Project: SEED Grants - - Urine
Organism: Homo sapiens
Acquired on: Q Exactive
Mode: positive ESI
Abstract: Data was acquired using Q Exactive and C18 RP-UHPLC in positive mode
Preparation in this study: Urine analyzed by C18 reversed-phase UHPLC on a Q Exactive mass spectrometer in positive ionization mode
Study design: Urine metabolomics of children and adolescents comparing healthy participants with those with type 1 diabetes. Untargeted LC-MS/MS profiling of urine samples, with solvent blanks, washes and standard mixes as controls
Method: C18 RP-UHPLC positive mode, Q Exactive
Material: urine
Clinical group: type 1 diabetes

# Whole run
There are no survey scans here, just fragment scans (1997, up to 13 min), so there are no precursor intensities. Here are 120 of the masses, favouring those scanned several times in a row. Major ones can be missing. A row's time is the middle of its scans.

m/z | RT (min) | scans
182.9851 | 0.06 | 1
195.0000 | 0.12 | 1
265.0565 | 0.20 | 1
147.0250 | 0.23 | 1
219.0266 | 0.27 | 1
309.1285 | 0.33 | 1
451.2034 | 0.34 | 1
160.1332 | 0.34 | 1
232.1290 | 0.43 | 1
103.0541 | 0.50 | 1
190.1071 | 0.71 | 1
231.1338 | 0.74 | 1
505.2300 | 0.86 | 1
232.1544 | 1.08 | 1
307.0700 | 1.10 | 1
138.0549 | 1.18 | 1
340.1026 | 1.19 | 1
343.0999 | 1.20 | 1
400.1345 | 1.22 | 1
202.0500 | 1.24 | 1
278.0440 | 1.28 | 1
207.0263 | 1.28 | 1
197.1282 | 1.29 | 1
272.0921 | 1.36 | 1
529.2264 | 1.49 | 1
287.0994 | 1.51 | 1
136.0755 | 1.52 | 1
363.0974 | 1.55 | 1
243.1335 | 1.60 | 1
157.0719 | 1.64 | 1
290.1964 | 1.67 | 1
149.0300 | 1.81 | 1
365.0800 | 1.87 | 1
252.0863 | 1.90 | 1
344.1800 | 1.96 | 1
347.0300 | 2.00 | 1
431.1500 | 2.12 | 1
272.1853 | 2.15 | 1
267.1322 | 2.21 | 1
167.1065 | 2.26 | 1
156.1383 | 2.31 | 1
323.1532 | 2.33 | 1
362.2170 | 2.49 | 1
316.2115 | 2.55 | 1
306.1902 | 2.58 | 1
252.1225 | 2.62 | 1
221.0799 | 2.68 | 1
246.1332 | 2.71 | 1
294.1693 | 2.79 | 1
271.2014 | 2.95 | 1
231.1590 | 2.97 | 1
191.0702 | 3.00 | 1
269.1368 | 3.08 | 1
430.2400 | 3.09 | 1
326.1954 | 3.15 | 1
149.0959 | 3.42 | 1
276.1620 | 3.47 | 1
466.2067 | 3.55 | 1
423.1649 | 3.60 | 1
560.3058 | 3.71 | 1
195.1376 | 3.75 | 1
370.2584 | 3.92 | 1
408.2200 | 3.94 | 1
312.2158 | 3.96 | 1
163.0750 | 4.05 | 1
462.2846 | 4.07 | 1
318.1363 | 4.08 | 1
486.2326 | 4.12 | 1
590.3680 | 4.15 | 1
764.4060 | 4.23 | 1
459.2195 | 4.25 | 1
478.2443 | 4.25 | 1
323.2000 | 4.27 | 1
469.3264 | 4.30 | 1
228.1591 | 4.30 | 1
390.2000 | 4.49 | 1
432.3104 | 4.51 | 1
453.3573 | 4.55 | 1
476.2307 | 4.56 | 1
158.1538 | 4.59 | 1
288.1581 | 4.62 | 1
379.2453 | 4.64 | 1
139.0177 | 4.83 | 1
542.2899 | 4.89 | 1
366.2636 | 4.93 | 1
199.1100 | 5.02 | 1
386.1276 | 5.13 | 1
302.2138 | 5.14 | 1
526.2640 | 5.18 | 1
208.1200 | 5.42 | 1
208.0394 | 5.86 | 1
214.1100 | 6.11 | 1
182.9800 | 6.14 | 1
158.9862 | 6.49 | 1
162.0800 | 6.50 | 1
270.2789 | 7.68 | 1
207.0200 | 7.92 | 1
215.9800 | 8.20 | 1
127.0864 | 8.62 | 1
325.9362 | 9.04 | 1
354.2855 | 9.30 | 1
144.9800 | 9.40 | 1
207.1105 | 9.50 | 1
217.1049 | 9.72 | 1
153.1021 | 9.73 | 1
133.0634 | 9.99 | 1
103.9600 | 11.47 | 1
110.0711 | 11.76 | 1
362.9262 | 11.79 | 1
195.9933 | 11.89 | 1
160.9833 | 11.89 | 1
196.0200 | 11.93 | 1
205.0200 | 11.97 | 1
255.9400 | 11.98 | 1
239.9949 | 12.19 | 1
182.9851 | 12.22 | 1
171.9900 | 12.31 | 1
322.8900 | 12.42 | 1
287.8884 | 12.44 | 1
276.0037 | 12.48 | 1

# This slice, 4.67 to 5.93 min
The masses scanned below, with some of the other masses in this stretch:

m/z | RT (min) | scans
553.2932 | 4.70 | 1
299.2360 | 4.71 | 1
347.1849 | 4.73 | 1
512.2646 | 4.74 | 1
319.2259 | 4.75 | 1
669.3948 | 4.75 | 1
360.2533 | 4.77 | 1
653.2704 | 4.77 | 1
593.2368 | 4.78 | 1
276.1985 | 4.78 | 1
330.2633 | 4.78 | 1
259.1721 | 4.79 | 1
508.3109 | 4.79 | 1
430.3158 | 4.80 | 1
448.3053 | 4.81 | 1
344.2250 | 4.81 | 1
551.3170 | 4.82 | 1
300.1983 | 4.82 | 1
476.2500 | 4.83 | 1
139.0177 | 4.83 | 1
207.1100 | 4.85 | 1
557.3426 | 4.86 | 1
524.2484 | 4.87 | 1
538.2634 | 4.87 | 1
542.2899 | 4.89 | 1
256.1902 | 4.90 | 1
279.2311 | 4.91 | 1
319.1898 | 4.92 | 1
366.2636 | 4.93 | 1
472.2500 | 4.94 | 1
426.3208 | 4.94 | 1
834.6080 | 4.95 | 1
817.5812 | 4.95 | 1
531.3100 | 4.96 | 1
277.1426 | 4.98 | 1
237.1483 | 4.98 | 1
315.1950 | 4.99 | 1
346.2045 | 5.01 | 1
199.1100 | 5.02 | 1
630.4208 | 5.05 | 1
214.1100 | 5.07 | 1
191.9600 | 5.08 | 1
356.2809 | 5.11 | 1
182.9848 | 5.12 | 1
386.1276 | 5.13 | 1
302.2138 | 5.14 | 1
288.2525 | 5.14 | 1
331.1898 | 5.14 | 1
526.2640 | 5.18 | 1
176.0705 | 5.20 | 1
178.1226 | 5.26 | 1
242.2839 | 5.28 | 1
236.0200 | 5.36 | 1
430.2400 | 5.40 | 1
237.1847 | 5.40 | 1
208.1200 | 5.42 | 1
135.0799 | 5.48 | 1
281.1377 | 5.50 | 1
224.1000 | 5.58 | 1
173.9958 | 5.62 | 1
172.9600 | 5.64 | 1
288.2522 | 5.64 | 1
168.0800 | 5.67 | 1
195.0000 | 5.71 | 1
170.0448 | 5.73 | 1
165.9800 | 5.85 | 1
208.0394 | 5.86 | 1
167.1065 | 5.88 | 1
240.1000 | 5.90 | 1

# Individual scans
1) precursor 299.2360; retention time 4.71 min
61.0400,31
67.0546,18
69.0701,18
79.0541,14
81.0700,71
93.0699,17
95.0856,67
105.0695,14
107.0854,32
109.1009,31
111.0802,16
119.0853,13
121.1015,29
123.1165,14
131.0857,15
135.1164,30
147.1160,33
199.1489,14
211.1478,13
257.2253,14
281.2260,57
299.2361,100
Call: The ion is C21H31O+. (p = 1.00).
Peaks:
m/z 67.0546 C5H7+
m/z 69.0701 C5H9+
m/z 79.0541 C6H7+
m/z 81.0700 C6H9+
m/z 93.0699 C7H9+
m/z 95.0856 C7H11+
m/z 105.0695 C8H9+
m/z 107.0854 C8H11+
m/z 109.1009 C8H13+
m/z 111.0802 C7H11O+
m/z 119.0853 C9H11+
m/z 121.1015 C9H13+
m/z 123.1165 C9H15+
m/z 131.0857 C10H11+
m/z 135.1164 C10H15+
m/z 147.1160 C11H15+
m/z 199.1489 C15H19+
m/z 211.1478 C16H19+ loss of C5H12O
m/z 257.2253 C19H29+ loss of C2H2O
m/z 281.2260 C21H29+ loss of H2O
m/z 299.2361 C21H31O+ (precursor)

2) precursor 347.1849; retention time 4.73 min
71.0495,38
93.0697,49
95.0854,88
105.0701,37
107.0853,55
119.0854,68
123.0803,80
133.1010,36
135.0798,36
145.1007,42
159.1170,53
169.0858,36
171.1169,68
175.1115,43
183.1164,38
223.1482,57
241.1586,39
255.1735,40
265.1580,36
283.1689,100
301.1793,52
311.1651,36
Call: The ion is C20H27O5+. (p = 1.00).
Peaks:
m/z 71.0495 C4H7O+
m/z 93.0697 C7H9+
m/z 95.0854 C7H11+
m/z 105.0701 C8H9+
m/z 107.0853 C8H11+
m/z 119.0854 C9H11+
m/z 123.0803 C8H11O+
m/z 133.1010 C10H13+
m/z 135.0798 C9H11O+
m/z 145.1007 C11H13+
m/z 159.1170 C12H15+
m/z 169.0858 C9H13O3+
m/z 171.1169 C13H15+
m/z 175.1115 C12H15O+
m/z 183.1164 C14H15+
m/z 223.1482 C17H19+
m/z 241.1586 C17H21O+
m/z 255.1735 C18H23O+ loss of C2H4O4
m/z 265.1580 C19H21O+
m/z 283.1689 C19H23O2+ loss of CH2O2 + H2O
m/z 301.1793 C19H25O3+ loss of CH2O2
m/z 311.1651 C20H23O3+ loss of 2 H2O

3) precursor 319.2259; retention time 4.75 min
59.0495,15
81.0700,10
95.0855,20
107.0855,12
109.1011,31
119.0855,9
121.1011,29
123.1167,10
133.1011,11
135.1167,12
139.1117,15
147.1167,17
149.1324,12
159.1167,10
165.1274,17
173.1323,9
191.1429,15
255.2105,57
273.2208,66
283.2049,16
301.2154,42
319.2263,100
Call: The ion is C20H31O3+. (p = 1.00). Class: Prenol lipids.
Peaks:
m/z 59.0495 C3H7O+
m/z 81.0700 C6H9+
m/z 95.0855 C7H11+
m/z 107.0855 C8H11+
m/z 109.1011 C8H13+
m/z 119.0855 C9H11+
m/z 121.1011 C9H13+
m/z 123.1167 C9H15+
m/z 133.1011 C10H13+
m/z 135.1167 C10H15+
m/z 139.1117 C9H15O+
m/z 147.1167 C11H15+
m/z 149.1324 C11H17+
m/z 159.1167 C12H15+
m/z 165.1274 C11H17O+
m/z 173.1323 C13H17+
m/z 191.1429 C13H19O+
m/z 255.2105 C19H27+ loss of CH2O2 + H2O
m/z 273.2208 C19H29O+ loss of CH2O2
m/z 283.2049 C20H27O+ loss of 2 H2O
m/z 301.2154 C20H29O2+ loss of H2O
m/z 319.2263 C20H31O3+ (precursor)

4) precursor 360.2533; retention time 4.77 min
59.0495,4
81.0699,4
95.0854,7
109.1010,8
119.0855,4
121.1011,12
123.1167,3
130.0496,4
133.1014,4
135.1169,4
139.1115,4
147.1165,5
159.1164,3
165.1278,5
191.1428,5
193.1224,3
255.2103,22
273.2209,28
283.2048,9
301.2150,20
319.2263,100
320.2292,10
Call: The ion is C22H34NO3+. (p = 0.93).
Peaks:
m/z 59.0495 C3H7O+
m/z 81.0699 C6H9+
m/z 95.0854 C7H11+
m/z 109.1010 C8H13+
m/z 121.1011 C9H13+
m/z 130.0496 C5H8NO3+
m/z 147.1165 C11H15+
m/z 165.1278 C11H17O+
m/z 191.1428 C13H19O+
m/z 255.2103 C19H27+
m/z 273.2209 C19H29O+ loss of C3H5NO2
m/z 283.2048 C20H27O+ loss of C2H7NO2
m/z 301.2150 C20H29O2+ loss of C2H5NO
m/z 319.2263 C20H31O3+ loss of C2H3N

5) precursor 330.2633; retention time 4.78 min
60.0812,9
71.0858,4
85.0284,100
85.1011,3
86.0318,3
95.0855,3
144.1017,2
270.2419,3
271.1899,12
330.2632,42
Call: CAR 11:0, C18H35NO4, [M+H]+; acylcarnitine by its class-specific fragments.
Peaks:
m/z 60.0812 C3H10N+
m/z 85.0284 C4H5O2+
m/z 271.1899 C15H27O4+ loss of C3H9N
m/z 330.2632 C18H36NO4+ (precursor)

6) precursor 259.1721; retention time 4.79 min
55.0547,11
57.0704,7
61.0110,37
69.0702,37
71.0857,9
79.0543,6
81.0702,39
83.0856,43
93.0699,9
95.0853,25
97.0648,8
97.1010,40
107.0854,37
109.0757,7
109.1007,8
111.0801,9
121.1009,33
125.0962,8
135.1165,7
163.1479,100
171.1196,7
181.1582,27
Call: The ion is best explained as C14H27O2S+.
Peaks:
m/z 55.0547 C4H7+
m/z 57.0704 C4H9+
m/z 61.0110 C2H5S+
m/z 69.0702 C5H9+
m/z 71.0857 C5H11+
m/z 79.0543 C6H7+
m/z 81.0702 C6H9+
m/z 83.0856 C6H11+
m/z 93.0699 C7H9+
m/z 95.0853 C7H11+
m/z 97.0648 C6H9O+
m/z 97.1010 C7H13+
m/z 107.0854 C8H11+
m/z 109.1007 C8H13+
m/z 111.0801 C7H11O+
m/z 121.1009 C9H13+
m/z 125.0962 C8H13O+
m/z 135.1165 C10H15+
m/z 163.1479 C12H19+
m/z 171.1196 C10H19S+ loss of C4H8O2
m/z 181.1582 C12H21O+ loss of C2H6OS

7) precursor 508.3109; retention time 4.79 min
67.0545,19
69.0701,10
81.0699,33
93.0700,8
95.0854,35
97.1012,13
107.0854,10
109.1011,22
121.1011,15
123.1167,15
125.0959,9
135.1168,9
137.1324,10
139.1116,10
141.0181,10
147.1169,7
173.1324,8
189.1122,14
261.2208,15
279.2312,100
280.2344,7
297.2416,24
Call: C24H46NO10+; most likely C24H42O10 as [M+NH4]+. No structure assigned. (p = 0.97). Class: Fatty Acyls.
Candidates for C24H42O10 [M+NH4]+, with the chance of each:
0.11 12-Hydroxy-13-O-glucuronoside-octadec-9Z-enoate, CCCCCC(O)C(CC=CCCCCCCCC(=O)O)OC1OC(C(=O)O)C(O)C(O)C1O
0.11 12-O-Glucuronoside-13-hydroxyoctadec-9Z-enoate, CCCCCC(OC1OC(C(=O)O)C(O)C(O)C1O)C(O)CC=CCCCCCCCC(=O)O
0.06 9-Hydroxy-10-O-glucuronoside-12Z-octadecenoate, CCCCCC=CCC(OC1OC(C(=O)O)C(O)C(O)C1O)C(O)CCCCCCCC(=O)O
0.04 10-Hydroxy-octadec-12Z-enoate-9-glucuronide, CCCCCC=CCC(O)C(CCCCCCCC(=O)O)OC1OC(C(=O)O)C(O)C(O)C1O
0.68 not listed
Peaks:
m/z 67.0545 C5H7+
m/z 69.0701 C5H9+
m/z 81.0699 C6H9+
m/z 93.0700 C7H9+
m/z 95.0854 C7H11+
m/z 97.1012 C7H13+
m/z 107.0854 C8H11+
m/z 109.1011 C8H13+
m/z 121.1011 C9H13+
m/z 123.1167 C9H15+
m/z 125.0959 C8H13O+
m/z 135.1168 C10H15+
m/z 137.1324 C10H17+
m/z 139.1116 C9H15O+
m/z 141.0181 C6H5O4+
m/z 147.1169 C11H15+
m/z 173.1324 C13H17+
m/z 189.1122 C9H17O4+
m/z 261.2208 C18H29O+
m/z 279.2312 C18H31O2+
m/z 297.2416 C18H33O3+

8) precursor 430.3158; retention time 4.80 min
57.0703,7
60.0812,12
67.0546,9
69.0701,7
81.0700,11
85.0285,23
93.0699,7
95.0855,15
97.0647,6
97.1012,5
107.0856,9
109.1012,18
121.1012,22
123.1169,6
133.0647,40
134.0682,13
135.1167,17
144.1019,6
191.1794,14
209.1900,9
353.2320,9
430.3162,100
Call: Lipid: CAR 16:1;O2 (C23H43NO6, [M+H]+).
Peaks:
m/z 57.0703 C4H9+
m/z 60.0812 C3H10N+
m/z 67.0546 C5H7+
m/z 69.0701 C5H9+
m/z 81.0700 C6H9+
m/z 85.0285 C4H5O2+
m/z 93.0699 C7H9+
m/z 95.0855 C7H11+
m/z 97.0647 C6H9O+
m/z 97.1012 C7H13+
m/z 107.0856 C8H11+
m/z 109.1012 C8H13+
m/z 121.1012 C9H13+
m/z 123.1169 C9H15+
m/z 133.0647 C9H9O+
m/z 135.1167 C10H15+
m/z 144.1019 C7H14NO2+
m/z 191.1794 C14H23+
m/z 209.1900 C14H25O+
m/z 353.2320 C20H33O5+
m/z 430.3162 C23H44NO6+ (precursor)

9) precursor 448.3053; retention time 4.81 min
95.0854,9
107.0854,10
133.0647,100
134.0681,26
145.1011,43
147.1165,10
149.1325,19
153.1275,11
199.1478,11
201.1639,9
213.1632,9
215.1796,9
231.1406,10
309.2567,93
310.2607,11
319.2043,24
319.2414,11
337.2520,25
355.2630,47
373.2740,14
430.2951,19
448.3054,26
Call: The ion is C26H42NO5+. (p = 1.00).
Peaks:
m/z 95.0854 C7H11+
m/z 107.0854 C8H11+
m/z 133.0647 C9H9O+
m/z 145.1011 C11H13+
m/z 147.1165 C11H15+
m/z 149.1325 C11H17+
m/z 153.1275 C10H17O+
m/z 199.1478 C15H19+
m/z 201.1639 C15H21+
m/z 213.1632 C16H21+
m/z 215.1796 C16H23+
m/z 309.2567 C23H33+
m/z 319.2043 C23H27O+
m/z 319.2414 C24H31+
m/z 337.2520 C24H33O+
m/z 355.2630 C24H35O2+ loss of C2H7NO3
m/z 373.2740 C24H37O3+ loss of C2H5NO2
m/z 430.2951 C26H40NO4+ loss of H2O
m/z 448.3054 C26H42NO5+ (precursor)

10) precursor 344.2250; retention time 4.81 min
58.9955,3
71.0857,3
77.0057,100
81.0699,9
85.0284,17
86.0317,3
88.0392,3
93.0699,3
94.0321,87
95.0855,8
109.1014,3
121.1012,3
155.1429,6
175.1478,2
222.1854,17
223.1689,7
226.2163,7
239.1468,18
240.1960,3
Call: The ion is C18H34NO3S+. (p = 0.93).
Peaks:
m/z 77.0057 C2H5OS+
m/z 81.0699 C6H9+
m/z 85.0284 C4H5O2+
m/z 94.0321 C2H8NOS+
m/z 95.0855 C7H11+
m/z 155.1429 C10H19O+
m/z 222.1854 C14H24NO+
m/z 223.1689 C14H23O2+
m/z 226.2163 C14H28NO+
m/z 239.1468 C14H23OS+

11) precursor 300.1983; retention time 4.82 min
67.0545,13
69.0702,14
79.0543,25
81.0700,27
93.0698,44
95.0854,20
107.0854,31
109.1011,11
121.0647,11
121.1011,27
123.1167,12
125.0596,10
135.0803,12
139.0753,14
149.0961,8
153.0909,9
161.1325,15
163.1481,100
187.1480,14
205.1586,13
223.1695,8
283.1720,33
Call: The ion is C16H30NO2S+. (p = 0.93).
Peaks:
m/z 67.0545 C5H7+
m/z 69.0702 C5H9+
m/z 79.0543 C6H7+
m/z 81.0700 C6H9+
m/z 93.0698 C7H9+
m/z 95.0854 C7H11+
m/z 107.0854 C8H11+
m/z 109.1011 C8H13+
m/z 121.0647 C8H9O+
m/z 121.1011 C9H13+
m/z 123.1167 C9H15+
m/z 125.0596 C7H9O2+
m/z 135.0803 C9H11O+
m/z 139.0753 C8H11O2+
m/z 149.0961 C10H13O+
m/z 153.0909 C9H13O2+
m/z 161.1325 C12H17+
m/z 163.1481 C12H19+
m/z 187.1480 C14H19+
m/z 205.1586 C14H21O+
m/z 223.1695 C14H23O2+ loss of C2H7NS
m/z 283.1720 C16H27O2S+ loss of NH3

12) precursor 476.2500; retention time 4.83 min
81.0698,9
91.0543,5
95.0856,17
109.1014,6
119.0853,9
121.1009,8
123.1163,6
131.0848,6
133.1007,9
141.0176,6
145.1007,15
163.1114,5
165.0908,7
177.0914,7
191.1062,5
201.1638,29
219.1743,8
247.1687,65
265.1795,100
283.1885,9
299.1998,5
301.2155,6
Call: C22H38NO10+; most likely C22H34O10 as [M+NH4]+. No structure assigned. (p = 0.95).
Peaks:
m/z 81.0698 C6H9+
m/z 91.0543 C7H7+
m/z 95.0856 C7H11+
m/z 109.1014 C8H13+
m/z 119.0853 C9H11+
m/z 121.1009 C9H13+
m/z 123.1163 C9H15+
m/z 131.0848 C10H11+
m/z 133.1007 C10H13+
m/z 141.0176 C6H5O4+
m/z 145.1007 C11H13+
m/z 163.1114 C11H15O+
m/z 165.0908 C10H13O2+
m/z 177.0914 C11H13O2+
m/z 191.1062 C12H15O2+
m/z 201.1638 C15H21+
m/z 219.1743 C15H23O+
m/z 247.1687 C16H23O2+
m/z 265.1795 C16H25O3+
m/z 299.1998 C20H27O2+
m/z 301.2155 C20H29O2+

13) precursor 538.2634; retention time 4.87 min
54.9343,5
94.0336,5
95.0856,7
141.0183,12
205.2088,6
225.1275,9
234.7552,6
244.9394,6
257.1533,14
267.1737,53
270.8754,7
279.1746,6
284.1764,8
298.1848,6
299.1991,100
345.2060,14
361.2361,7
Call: C27H40NO10+; most likely C27H36O10 as [M+NH4]+. No structure assigned.

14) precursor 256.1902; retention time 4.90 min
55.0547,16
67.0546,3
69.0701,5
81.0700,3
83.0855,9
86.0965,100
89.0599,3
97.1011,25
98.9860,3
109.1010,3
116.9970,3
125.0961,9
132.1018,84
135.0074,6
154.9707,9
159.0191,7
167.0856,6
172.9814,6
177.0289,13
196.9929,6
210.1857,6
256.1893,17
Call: C14H26NO3+; most likely C14H25NO3 as [M+H]+. No structure assigned. (p = 0.84).
Peaks:
m/z 55.0547 C4H7+
m/z 69.0701 C5H9+
m/z 83.0855 C6H11+
m/z 86.0965 C5H12N+
m/z 97.1011 C7H13+
m/z 125.0961 C8H13O+
m/z 132.1018 C6H14NO2+
m/z 210.1857 C13H24NO+ loss of CH2O2
m/z 256.1893 C14H26NO3+ (precursor)

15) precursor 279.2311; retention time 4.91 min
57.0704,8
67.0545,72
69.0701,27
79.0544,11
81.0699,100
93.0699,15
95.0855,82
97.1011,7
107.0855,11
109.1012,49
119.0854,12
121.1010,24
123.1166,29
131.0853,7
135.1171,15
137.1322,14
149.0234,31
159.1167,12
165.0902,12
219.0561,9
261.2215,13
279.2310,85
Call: The ion is C18H31O2+. (p = 1.00).
Peaks:
m/z 57.0704 C4H9+
m/z 67.0545 C5H7+
m/z 69.0701 C5H9+
m/z 79.0544 C6H7+
m/z 81.0699 C6H9+
m/z 93.0699 C7H9+
m/z 95.0855 C7H11+
m/z 97.1011 C7H13+
m/z 107.0855 C8H11+
m/z 109.1012 C8H13+
m/z 119.0854 C9H11+
m/z 121.1010 C9H13+
m/z 123.1166 C9H15+
m/z 131.0853 C10H11+
m/z 135.1171 C10H15+
m/z 137.1322 C10H17+
m/z 165.0902 C10H13O2+
m/z 261.2215 C18H29O+ loss of H2O
m/z 279.2310 C18H31O2+ (precursor)

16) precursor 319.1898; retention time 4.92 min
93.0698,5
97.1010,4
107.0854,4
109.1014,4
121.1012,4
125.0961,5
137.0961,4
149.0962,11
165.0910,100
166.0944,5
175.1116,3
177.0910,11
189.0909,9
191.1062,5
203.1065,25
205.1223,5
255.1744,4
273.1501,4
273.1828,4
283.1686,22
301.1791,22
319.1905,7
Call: The ion is C19H27O4+. (p = 1.00).
Peaks:
m/z 93.0698 C7H9+
m/z 97.1010 C7H13+
m/z 109.1014 C8H13+
m/z 125.0961 C8H13O+
m/z 149.0962 C10H13O+
m/z 165.0910 C10H13O2+
m/z 177.0910 C11H13O2+
m/z 189.0909 C12H13O2+
m/z 191.1062 C12H15O2+
m/z 203.1065 C13H15O2+
m/z 205.1223 C13H17O2+
m/z 283.1686 C19H23O2+ loss of 2 H2O
m/z 301.1791 C19H25O3+ loss of H2O
m/z 319.1905 C19H27O4+ (precursor)

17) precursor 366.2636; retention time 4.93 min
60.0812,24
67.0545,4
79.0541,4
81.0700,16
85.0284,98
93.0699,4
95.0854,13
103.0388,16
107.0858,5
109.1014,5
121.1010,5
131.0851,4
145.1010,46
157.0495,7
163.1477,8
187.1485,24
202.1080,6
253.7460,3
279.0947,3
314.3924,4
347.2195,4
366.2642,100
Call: The ion is C21H36NO4+. (p = 1.00).
Peaks:
m/z 60.0812 C3H10N+
m/z 67.0545 C5H7+
m/z 81.0700 C6H9+
m/z 85.0284 C4H5O2+
m/z 93.0699 C7H9+
m/z 95.0854 C7H11+
m/z 103.0388 C4H7O3+
m/z 107.0858 C8H11+
m/z 109.1014 C8H13+
m/z 121.1010 C9H13+
m/z 131.0851 C10H11+
m/z 145.1010 C11H13+
m/z 157.0495 C7H9O4+
m/z 163.1477 C12H19+
m/z 187.1485 C14H19+
m/z 202.1080 C9H16NO4+
m/z 366.2642 C21H36NO4+ (precursor)

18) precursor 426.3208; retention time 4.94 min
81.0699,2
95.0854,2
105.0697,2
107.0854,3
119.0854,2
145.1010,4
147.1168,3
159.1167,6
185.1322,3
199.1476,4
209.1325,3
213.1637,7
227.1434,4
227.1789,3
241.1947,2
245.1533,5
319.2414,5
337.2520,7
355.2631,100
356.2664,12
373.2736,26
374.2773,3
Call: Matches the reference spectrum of cholic acid. Formula C24H40O5, ion [M+NH4]+, structure C(CC(=O)O)C(C)C1CCC2C3C(O)CC4CC(O)CCC4(C)C3CC(O)C12C.
Peaks:
m/z 81.0699 C6H9+
m/z 95.0854 C7H11+
m/z 105.0697 C8H9+
m/z 107.0854 C8H11+
m/z 119.0854 C9H11+
m/z 145.1010 C11H13+
m/z 147.1168 C11H15+
m/z 159.1167 C12H15+
m/z 185.1322 C14H17+
m/z 199.1476 C15H19+
m/z 209.1325 C16H17+
m/z 213.1637 C16H21+
m/z 227.1434 C16H19O+
m/z 227.1789 C17H23+
m/z 337.2520 C24H33O+
m/z 355.2631 C24H35O2+
m/z 373.2736 C24H37O3+ loss of 2 H2O + NH3

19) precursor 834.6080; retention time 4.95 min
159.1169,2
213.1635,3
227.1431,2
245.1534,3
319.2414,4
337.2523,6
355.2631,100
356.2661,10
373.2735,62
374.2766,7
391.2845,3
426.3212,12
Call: Appears at about the same time as scan 18, and the two masses fit one molecule, C24H40O5, as [M+NH4]+ there and [2M+NH4]+ here. That would make the ion C48H84NO10+.
Peaks:
m/z 319.2414 C24H31+
m/z 337.2523 C24H33O+
m/z 355.2631 C24H35O2+
m/z 373.2735 C24H37O3+
m/z 426.3212 C24H44NO5+

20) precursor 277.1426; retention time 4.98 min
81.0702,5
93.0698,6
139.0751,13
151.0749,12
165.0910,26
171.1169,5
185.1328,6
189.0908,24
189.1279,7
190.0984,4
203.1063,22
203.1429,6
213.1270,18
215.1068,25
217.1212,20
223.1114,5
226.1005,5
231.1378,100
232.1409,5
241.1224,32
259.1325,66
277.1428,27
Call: C16H21O4+; most likely C16H20O4 as [M+H]+. No structure assigned. (p = 0.84).
Candidates, with the chance of each:
0.21 CC1=C(C)C(=O)C(CCC2(C)CCC(=O)O2)=C(C)C1=O as [M+H]+
0.16 CC(=CCC1=C(C)C(=O)C(C)=C(C)C1=O)CCC(=O)O as [M+H]+
0.07 Tocopheronic acid, CC1=C(C)C(=O)C(CCC(C)(O)CCC(=O)O)=C(C)C1=O as [M+H-H2O]+
0.56 not listed
Peaks:
m/z 81.0702 C6H9+
m/z 93.0698 C7H9+
m/z 139.0751 C8H11O2+
m/z 151.0749 C9H11O2+
m/z 165.0910 C10H13O2+
m/z 171.1169 C13H15+
m/z 185.1328 C14H17+ loss of C2H4O4
m/z 189.0908 C12H13O2+ loss of C4H8O2
m/z 189.1279 C13H17O+ loss of C3H4O3
m/z 203.1063 C13H15O2+ loss of C3H6O2
m/z 203.1429 C14H19O+ loss of C2H2O3
m/z 213.1270 C15H17O+ loss of CH2O2 + H2O
m/z 215.1068 C14H15O2+ loss of C2H6O2
m/z 223.1114 C16H15O+ loss of 3 H2O
m/z 231.1378 C15H19O2+ loss of CH2O2
m/z 241.1224 C16H17O2+ loss of 2 H2O
m/z 259.1325 C16H19O3+ loss of H2O
m/z 277.1428 C16H21O4+ (precursor)

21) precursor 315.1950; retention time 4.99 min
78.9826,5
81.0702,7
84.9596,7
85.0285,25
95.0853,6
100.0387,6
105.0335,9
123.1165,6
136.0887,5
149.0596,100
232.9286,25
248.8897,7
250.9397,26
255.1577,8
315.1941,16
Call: C20H27O3+; most likely C20H26O3 as [M+H]+. No structure assigned. (p = 0.70).
Candidates for C20H26O3 [M+H]+, with the chance of each:
0.34 Estradiol acetate, CC(=O)Oc1ccc2c(c1)CCC1C2CCC2(C)C(O)CCC12
0.14 4-Oxoretinoic acid, CC(C=CC1=C(C)C(=O)CCC1(C)C)=CC=CC(C)=CC(=O)O
0.52 not listed
Peaks:
m/z 81.0702 C6H9+
m/z 85.0285 C4H5O2+
m/z 95.0853 C7H11+
m/z 105.0335 C7H5O+
m/z 123.1165 C9H15+
m/z 149.0596 C9H9O2+
m/z 315.1941 C20H27O3+ (precursor)

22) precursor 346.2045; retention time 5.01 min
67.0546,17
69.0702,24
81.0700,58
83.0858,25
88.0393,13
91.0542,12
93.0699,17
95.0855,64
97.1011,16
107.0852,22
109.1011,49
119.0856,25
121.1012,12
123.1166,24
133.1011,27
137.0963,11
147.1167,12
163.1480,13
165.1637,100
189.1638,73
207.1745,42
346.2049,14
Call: The ion is C17H32NO4S+. (p = 0.97).
Peaks:
m/z 67.0546 C5H7+
m/z 69.0702 C5H9+
m/z 81.0700 C6H9+
m/z 83.0858 C6H11+
m/z 88.0393 C3H6NO2+
m/z 91.0542 C7H7+
m/z 93.0699 C7H9+
m/z 95.0855 C7H11+
m/z 97.1011 C7H13+
m/z 107.0852 C8H11+
m/z 109.1011 C8H13+
m/z 119.0856 C9H11+
m/z 121.1012 C9H13+
m/z 123.1166 C9H15+
m/z 133.1011 C10H13+
m/z 137.0963 C9H13O+
m/z 147.1167 C11H15+
m/z 163.1480 C12H19+
m/z 165.1637 C12H21+
m/z 189.1638 C14H21+
m/z 207.1745 C14H23O+
m/z 346.2049 C17H32NO4S+ (precursor)

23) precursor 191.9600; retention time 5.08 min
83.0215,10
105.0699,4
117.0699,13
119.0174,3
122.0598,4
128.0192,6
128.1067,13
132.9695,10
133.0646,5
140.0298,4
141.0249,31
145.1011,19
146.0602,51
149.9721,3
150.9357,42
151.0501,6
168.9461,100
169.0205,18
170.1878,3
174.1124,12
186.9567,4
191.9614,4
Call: Not annotated.

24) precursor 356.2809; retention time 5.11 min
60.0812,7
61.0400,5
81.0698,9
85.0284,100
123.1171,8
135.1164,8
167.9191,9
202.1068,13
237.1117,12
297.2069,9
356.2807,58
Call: [M+H]+ of CAR 13:1, C20H37NO4 (rule-based lipid annotation). The chain is known only by its carbons and double bonds.
Peaks:
m/z 60.0812 C3H10N+
m/z 81.0698 C6H9+
m/z 85.0284 C4H5O2+
m/z 123.1171 C9H15+
m/z 135.1164 C10H15+
m/z 202.1068 C9H16NO4+
m/z 297.2069 C17H29O4+ loss of C3H9N
m/z 356.2807 C20H38NO4+ (precursor)

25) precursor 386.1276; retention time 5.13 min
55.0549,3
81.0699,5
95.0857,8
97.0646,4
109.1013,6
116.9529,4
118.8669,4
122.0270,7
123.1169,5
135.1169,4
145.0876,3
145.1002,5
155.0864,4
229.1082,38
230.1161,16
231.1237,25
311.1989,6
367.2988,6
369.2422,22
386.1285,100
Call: C18H20N5O3S+; most likely C18H19N5O3S as [M+H]+. No structure assigned. (p = 0.90).
Peaks:
m/z 55.0549 C4H7+
m/z 81.0699 C6H9+
m/z 95.0857 C7H11+
m/z 97.0646 C6H9O+
m/z 109.1013 C8H13+
m/z 122.0270 C3H8NO2S+
m/z 123.1169 C9H15+
m/z 135.1169 C10H15+
m/z 145.1002 C11H13+
m/z 155.0864 C12H11+
m/z 229.1082 C12H13N4O+
m/z 230.1161 C12H14N4O+•
m/z 231.1237 C12H15N4O+
m/z 386.1285 C18H20N5O3S+ (precursor)

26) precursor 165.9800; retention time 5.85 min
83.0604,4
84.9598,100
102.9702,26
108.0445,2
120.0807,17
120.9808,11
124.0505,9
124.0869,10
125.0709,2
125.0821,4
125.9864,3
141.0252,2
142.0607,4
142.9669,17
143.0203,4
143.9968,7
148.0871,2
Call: Likely inorganic or metal-containing ion. (p = 0.80)

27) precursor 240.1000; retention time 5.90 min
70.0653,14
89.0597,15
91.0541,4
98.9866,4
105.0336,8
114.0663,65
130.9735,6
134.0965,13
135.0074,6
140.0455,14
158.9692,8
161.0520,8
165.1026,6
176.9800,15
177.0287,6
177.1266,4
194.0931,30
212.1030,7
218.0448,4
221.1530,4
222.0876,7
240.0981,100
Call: C10H14N3O4+; most likely C10H13N3O4 as [M+H]+. No structure assigned. (p = 0.73).
Peaks:
m/z 70.0653 C4H8N+
m/z 89.0597 C4H9O2+
m/z 91.0541 C7H7+
m/z 105.0336 C7H5O+
m/z 114.0663 C4H8N3O+
m/z 134.0965 C9H12N+
m/z 140.0455 C5H6N3O2+
m/z 165.1026 C9H13N2O+ loss of CHNO3
m/z 177.0287 C8H5N2O3+
m/z 194.0931 C9H12N3O2+ loss of CH2O2
m/z 212.1030 C9H14N3O3+ loss of CO
m/z 222.0876 C10H12N3O3+ loss of H2O
m/z 240.0981 C10H14N3O4+ (precursor)

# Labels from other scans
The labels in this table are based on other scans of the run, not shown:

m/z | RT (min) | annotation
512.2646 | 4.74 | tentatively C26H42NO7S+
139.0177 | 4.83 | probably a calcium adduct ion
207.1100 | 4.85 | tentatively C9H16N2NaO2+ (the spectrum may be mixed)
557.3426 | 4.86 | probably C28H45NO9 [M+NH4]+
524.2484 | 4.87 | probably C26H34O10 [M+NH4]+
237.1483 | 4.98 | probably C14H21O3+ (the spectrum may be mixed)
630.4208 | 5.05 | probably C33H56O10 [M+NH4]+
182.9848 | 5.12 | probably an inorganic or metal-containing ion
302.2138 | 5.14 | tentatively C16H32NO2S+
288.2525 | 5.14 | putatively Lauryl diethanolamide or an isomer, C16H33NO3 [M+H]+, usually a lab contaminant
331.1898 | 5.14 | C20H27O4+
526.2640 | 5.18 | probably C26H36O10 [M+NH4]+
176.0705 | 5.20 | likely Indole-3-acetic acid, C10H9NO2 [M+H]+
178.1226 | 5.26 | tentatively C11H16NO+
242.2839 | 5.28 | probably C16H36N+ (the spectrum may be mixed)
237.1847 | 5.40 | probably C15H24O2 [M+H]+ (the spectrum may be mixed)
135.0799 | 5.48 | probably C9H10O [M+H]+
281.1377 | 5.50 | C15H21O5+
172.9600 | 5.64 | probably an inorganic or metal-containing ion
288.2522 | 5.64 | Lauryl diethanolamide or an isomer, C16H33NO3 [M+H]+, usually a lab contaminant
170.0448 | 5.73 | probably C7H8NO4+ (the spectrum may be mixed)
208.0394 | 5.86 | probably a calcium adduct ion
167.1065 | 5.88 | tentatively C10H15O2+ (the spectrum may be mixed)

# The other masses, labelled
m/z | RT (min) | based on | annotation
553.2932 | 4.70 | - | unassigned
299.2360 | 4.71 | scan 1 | C21H31O+
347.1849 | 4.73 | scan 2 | C20H27O5+
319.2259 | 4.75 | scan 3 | C20H31O3+
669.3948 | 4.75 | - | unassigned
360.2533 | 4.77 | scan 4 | C22H34NO3+
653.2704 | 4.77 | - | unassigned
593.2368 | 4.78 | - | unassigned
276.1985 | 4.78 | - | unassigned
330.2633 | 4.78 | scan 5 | CAR 11:0, C18H35NO4 [M+H]+
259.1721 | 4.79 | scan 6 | C14H27O2S+
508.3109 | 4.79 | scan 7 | probably C24H42O10 [M+NH4]+
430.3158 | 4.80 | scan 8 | CAR 16:1;O2, C23H43NO6 [M+H]+
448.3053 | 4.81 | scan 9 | C26H42NO5+
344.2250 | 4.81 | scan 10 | C18H34NO3S+
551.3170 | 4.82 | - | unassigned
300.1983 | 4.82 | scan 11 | C16H30NO2S+
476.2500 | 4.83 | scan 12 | probably C22H34O10 [M+NH4]+
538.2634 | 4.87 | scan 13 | probably C27H36O10 [M+NH4]+
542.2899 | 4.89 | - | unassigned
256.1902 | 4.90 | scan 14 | probably C14H25NO3 [M+H]+
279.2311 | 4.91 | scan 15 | C18H31O2+
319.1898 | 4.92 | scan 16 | C19H27O4+
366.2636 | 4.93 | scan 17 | C21H36NO4+
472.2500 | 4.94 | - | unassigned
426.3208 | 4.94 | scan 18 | putatively cholic acid, C24H40O5 [M+NH4]+
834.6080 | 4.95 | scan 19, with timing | probably [2M+NH4]+ of the molecule that gives 426.3208 (putatively cholic acid)
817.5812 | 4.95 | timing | probably [2M+H]+ of the molecule that gives 426.3208 (putatively cholic acid)
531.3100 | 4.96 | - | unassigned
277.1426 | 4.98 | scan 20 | probably C16H20O4 [M+H]+
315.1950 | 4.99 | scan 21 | probably C20H26O3 [M+H]+
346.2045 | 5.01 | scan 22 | C17H32NO4S+
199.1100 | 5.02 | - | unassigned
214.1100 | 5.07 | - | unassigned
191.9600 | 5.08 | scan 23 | unassigned
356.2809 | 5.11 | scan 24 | CAR 13:1, C20H37NO4 [M+H]+
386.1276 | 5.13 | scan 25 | probably C18H19N5O3S [M+H]+
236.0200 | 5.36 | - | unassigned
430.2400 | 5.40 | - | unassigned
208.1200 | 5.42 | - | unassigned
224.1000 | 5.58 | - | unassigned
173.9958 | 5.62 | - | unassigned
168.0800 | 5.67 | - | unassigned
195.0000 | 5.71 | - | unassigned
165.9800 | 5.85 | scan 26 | probably an inorganic or metal-containing ion
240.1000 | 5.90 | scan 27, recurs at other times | probably C10H13N3O4 [M+H]+ (perhaps background, or a peak's tail)

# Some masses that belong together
- At 4.94 min, 3 masses probably come from one molecule, putatively cholic acid (C24H40O5): 426.3208 [M+NH4]+, 817.5812 [2M+H]+ and 834.6080 [2M+NH4]+.